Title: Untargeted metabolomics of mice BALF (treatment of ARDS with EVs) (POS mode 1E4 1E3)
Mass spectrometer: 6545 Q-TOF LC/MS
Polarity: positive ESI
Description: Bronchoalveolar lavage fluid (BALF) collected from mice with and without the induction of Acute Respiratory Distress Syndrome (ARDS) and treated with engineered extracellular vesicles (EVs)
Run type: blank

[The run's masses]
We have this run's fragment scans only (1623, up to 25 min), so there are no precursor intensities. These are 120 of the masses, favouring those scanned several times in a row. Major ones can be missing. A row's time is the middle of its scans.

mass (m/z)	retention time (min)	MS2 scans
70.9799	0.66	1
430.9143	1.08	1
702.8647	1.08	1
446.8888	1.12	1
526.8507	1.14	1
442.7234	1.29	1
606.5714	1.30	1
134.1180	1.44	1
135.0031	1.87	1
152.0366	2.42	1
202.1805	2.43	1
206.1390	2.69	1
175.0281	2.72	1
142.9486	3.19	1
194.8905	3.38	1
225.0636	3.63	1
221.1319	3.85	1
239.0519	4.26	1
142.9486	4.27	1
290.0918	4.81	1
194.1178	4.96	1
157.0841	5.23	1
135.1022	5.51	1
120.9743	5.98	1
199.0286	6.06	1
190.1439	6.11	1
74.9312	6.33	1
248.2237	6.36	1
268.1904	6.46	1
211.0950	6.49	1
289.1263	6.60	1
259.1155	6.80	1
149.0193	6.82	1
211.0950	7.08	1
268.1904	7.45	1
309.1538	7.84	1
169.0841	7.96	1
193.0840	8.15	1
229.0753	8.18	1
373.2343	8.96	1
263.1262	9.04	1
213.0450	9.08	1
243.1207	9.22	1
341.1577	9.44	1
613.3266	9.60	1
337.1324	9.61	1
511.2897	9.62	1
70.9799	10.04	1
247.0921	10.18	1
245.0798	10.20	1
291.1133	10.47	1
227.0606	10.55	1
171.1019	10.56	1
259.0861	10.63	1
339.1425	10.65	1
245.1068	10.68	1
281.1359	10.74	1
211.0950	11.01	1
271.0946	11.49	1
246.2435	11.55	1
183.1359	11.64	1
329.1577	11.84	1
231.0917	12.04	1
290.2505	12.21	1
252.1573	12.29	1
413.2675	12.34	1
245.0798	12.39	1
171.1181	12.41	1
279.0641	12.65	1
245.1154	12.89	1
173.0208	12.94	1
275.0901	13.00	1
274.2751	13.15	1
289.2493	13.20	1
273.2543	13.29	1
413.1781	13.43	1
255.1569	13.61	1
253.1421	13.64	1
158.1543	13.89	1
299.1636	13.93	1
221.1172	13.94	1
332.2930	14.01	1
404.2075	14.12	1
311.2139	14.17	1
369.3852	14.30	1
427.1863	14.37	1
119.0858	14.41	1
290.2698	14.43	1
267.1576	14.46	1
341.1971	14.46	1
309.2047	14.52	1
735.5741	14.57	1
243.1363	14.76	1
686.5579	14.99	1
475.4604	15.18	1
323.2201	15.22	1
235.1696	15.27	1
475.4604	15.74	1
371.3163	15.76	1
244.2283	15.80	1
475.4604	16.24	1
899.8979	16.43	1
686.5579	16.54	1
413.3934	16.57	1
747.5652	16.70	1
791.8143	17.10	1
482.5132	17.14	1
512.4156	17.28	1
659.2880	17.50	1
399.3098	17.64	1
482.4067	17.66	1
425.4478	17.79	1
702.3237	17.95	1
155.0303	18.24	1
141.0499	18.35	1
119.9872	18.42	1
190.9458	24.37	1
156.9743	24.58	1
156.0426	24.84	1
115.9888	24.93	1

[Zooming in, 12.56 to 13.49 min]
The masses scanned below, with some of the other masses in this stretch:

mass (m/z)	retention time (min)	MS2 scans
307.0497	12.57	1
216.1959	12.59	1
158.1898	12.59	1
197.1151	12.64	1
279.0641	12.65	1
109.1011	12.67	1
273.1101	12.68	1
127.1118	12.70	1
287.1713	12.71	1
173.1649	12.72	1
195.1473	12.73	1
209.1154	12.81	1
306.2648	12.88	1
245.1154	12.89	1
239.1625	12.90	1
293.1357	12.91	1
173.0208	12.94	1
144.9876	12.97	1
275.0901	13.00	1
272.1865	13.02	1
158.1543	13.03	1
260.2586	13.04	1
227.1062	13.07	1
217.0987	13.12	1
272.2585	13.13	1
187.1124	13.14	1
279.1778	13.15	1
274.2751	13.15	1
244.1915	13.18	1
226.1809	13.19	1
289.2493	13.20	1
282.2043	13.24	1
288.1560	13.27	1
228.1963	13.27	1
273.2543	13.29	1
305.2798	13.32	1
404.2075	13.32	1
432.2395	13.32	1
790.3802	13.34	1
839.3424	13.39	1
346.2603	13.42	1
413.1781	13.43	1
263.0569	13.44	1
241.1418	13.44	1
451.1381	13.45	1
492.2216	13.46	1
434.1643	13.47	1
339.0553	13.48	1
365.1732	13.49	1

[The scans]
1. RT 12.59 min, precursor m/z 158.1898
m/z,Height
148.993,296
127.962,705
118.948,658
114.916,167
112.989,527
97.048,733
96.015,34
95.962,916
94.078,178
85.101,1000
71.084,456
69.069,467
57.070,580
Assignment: No confident formula. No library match.

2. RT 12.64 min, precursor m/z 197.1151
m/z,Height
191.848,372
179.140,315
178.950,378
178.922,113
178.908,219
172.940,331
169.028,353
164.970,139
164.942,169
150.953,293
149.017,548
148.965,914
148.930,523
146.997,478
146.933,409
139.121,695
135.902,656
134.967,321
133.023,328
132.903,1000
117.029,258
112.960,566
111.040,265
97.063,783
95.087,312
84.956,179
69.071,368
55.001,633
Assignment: No confident formula. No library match.

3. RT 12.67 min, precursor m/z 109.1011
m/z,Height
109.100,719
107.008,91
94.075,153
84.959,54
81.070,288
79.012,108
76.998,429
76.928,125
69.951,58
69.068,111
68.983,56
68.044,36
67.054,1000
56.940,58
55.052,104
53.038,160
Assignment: The ion is C8H13+. Another ion of the same compound would help confirm this. Confidence 0.97.

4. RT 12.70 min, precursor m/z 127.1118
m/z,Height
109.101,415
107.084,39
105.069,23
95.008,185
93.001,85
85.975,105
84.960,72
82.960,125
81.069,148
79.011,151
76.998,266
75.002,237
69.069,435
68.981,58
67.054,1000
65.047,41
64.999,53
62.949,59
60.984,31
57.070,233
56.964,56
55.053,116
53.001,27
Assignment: Precursor loses H2O to 109.101, C2H6O to 81.069. Fragment formulas: 109.101 C8H13+, 69.069 C5H9+, 67.054 C5H7+, 57.070 C4H9+. Likely formula C8H14O ([M+H]+, ion C8H15O+). Confidence 0.78. Likely class: Organooxygen compounds.
Candidates for C8H14O [M+H]+, with the chance of each:
- sulcatone, CC(=O)CCC=C(C)C (0.11)
- 5-Octen-2-one, CCC=CCCC(C)=O (0.07)
- 3,3-dimethylcyclohexan-1-one, CC1(C)CCCC(=O)C1 (0.04)
- 5-Methyl-5-hepten-2-one, CC=C(C)CCC(C)=O (0.03)
- something else (0.75)

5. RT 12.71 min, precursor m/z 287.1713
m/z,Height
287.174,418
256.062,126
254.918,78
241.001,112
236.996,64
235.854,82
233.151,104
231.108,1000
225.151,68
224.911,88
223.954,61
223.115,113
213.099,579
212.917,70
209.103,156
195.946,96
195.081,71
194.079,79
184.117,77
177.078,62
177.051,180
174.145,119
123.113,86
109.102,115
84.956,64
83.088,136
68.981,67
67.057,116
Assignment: Precursor loses C4H8 to 231.108. No confident formula. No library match.

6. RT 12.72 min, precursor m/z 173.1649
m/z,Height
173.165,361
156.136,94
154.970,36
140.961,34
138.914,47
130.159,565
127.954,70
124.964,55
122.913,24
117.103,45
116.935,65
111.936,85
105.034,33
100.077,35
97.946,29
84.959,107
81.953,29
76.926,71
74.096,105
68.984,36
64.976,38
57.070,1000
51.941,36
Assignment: Precursor loses HNCO to 130.159. Likely formula C9H20N2O ([M+H]+, ion C9H21N2O+). This scan alone may not settle the call. Confidence 0.86.
Candidates for C9H20N2O [M+H]+, with the chance of each:
- N,N'-Dibutylurea, CCCCNC(=O)NCCCC (0.11)
- something else (0.89)

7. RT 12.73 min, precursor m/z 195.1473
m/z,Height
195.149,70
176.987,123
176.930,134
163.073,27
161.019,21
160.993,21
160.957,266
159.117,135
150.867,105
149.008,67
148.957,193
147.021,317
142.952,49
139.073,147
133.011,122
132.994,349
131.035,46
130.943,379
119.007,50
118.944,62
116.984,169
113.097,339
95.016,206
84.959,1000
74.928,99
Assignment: Comes out with scan 6, and the two masses fit one molecule, C9H20N2O, as [M+H]+ there and [M+Na]+ here. So this ion is probably C9H20N2NaO+.

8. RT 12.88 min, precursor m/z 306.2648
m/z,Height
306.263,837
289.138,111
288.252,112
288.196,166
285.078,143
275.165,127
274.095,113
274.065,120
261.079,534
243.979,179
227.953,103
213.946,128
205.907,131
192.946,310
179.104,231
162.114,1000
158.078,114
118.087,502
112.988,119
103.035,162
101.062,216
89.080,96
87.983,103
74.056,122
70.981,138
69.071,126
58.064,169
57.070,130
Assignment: Precursor loses H2O to 288.252. Fragments: 162.114 C7H16NO3+, 118.087 C5H12NO2+, 58.064 C3H8N+. Tentative composition C16H36NO4+.

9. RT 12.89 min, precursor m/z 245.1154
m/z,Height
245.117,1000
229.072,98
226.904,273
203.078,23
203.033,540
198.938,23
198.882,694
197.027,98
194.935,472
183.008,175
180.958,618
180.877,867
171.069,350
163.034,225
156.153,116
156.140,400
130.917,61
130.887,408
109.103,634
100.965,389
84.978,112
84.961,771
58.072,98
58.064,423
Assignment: No confident formula. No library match.

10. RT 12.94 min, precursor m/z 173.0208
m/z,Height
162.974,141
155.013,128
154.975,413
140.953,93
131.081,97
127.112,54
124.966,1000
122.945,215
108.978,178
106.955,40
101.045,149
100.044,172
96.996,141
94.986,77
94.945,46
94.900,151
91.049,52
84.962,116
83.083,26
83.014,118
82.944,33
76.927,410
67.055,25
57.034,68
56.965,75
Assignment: No confident formula. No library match.

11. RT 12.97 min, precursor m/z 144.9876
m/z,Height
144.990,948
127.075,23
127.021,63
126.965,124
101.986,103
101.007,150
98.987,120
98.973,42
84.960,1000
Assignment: Likely inorganic or metal-containing ion. Confidence 0.80.

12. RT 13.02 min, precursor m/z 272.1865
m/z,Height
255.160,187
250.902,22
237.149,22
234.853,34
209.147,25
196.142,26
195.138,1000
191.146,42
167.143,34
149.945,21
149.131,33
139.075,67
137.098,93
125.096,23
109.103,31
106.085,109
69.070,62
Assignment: Assigned ions: 255.160 C14H23O4+, 195.138 C12H19O2+, 137.098 C9H13O+. The ion is C14H26NO4+. Confidence 1.00.

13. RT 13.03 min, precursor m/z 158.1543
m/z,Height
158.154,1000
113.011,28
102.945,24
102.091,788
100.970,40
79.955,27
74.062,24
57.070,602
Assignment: Assigned ions: 102.091 C5H12NO+, 57.070 C4H9+. Likely formula C9H19NO ([M+H]+, ion C9H20NO+). Confidence 0.96.

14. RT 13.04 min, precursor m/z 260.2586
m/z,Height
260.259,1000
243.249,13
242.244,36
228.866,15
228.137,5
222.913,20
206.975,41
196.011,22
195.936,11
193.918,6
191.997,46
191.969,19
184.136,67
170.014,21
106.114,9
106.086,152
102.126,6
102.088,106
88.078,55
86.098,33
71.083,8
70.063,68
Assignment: Assigned product ions: 106.086 C4H12NO2+, 86.098 C5H12N+, 70.063 C4H8N+. The ion is C15H34NO2+.

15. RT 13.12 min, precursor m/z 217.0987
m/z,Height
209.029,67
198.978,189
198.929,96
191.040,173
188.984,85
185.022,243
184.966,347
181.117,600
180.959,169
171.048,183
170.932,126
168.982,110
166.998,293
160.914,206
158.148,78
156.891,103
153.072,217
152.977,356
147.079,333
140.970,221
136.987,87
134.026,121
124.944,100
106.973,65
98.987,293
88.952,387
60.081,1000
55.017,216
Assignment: No confident formula. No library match.

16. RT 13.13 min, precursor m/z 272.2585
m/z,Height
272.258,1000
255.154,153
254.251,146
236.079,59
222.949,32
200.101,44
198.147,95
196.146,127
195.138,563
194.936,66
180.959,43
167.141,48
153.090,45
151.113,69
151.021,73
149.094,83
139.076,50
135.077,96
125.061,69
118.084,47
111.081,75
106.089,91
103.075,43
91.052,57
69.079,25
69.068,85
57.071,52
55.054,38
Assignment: Fragments: 111.081 C7H11O+, 57.071 C4H9+. Tentative composition C16H34NO2+.

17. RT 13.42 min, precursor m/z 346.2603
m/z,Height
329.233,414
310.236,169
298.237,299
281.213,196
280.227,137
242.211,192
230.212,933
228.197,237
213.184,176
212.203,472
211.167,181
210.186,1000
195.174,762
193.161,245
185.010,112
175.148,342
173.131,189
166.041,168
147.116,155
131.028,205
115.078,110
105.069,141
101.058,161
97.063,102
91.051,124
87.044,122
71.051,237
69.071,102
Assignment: Precursor loses NH3 to 329.233, 2 H2O to 310.236. Peaks explained: 230.212 C13H28NO2+, 210.186 C13H24NO+, 195.174 C13H23O+. Tentative composition C18H36NO5+. Confidence 0.50.

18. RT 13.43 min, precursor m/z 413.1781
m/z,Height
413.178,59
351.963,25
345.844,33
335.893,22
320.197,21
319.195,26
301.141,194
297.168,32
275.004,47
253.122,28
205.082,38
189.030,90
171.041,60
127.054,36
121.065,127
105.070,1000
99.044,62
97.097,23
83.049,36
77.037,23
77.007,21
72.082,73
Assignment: No confident formula. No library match.

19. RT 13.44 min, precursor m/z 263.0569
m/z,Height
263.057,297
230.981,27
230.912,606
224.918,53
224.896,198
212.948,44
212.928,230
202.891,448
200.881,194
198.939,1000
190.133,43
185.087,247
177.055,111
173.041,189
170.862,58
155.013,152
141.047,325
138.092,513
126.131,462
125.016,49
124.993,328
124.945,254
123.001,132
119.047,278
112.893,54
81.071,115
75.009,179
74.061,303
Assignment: Precursor loses C3H2O3 to 177.055. No confident formula. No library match.

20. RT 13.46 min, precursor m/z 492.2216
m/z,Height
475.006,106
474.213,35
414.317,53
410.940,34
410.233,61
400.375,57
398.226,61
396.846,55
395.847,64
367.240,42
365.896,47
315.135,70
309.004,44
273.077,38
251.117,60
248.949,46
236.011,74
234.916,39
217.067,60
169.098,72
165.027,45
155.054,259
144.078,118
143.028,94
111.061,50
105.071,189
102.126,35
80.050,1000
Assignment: No confident formula. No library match.

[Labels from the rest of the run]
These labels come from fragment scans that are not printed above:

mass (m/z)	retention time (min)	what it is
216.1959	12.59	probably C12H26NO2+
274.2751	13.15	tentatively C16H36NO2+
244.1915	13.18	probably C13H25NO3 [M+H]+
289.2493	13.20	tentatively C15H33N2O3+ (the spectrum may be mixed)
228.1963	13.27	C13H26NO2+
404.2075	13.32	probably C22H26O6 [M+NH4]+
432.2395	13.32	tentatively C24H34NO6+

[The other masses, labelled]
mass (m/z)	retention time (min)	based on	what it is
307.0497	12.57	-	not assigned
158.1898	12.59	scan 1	not assigned
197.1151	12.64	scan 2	not assigned
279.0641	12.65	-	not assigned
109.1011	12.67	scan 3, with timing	probably [M+H-H2O]+ of the molecule that gives 127.1118 (C8H14O)
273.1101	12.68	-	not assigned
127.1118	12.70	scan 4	probably C8H14O [M+H]+
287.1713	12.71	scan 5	not assigned
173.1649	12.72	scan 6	probably C9H20N2O [M+H]+
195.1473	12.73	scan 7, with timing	probably [M+Na]+ of the molecule that gives 173.1649 (C9H20N2O)
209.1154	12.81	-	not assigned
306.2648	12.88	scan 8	tentatively C16H36NO4+
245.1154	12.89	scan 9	not assigned
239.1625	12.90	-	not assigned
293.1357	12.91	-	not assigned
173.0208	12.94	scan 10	not assigned
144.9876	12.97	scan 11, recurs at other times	probably an inorganic or metal-containing ion (perhaps background, or a peak's tail)
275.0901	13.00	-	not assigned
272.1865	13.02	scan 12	C14H26NO4+
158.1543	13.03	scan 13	probably C9H19NO [M+H]+
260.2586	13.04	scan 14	probably C15H34NO2+
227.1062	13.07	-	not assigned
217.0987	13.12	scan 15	not assigned
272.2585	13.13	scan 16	tentatively C16H34NO2+
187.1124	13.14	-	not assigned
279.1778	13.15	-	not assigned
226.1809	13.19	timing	probably [M+H-H2O]+ of the molecule that gives 244.1915 (C13H25NO3)
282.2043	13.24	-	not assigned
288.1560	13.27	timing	probably [M+2Na-H]+ of the molecule that gives 244.1915 (C13H25NO3)
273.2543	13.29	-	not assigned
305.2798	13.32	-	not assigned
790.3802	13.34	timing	probably [2M+NH4]+ of the molecule that gives 404.2075 (C22H26O6)
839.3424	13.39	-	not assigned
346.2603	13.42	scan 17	tentatively C18H36NO5+
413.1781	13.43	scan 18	not assigned
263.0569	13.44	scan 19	not assigned
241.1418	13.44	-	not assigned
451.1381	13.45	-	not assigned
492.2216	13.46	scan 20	not assigned
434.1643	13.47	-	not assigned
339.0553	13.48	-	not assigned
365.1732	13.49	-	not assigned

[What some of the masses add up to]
- At 12.70 min, 2 masses probably come from one molecule, C8H14O: 127.1118 [M+H]+ and 109.1011 [M+H-H2O]+.
- At 12.72 min, 2 masses probably come from one molecule, C9H20N2O: 173.1649 [M+H]+ and 195.1473 [M+Na]+.
- At 13.18 min, 3 masses probably come from one molecule, C13H25NO3: 244.1915 [M+H]+, 226.1809 [M+H-H2O]+ and 288.1560 [M+2Na-H]+.
- At 13.32 min, 2 masses probably come from one molecule, C22H26O6: 404.2075 [M+NH4]+ and 790.3802 [2M+NH4]+.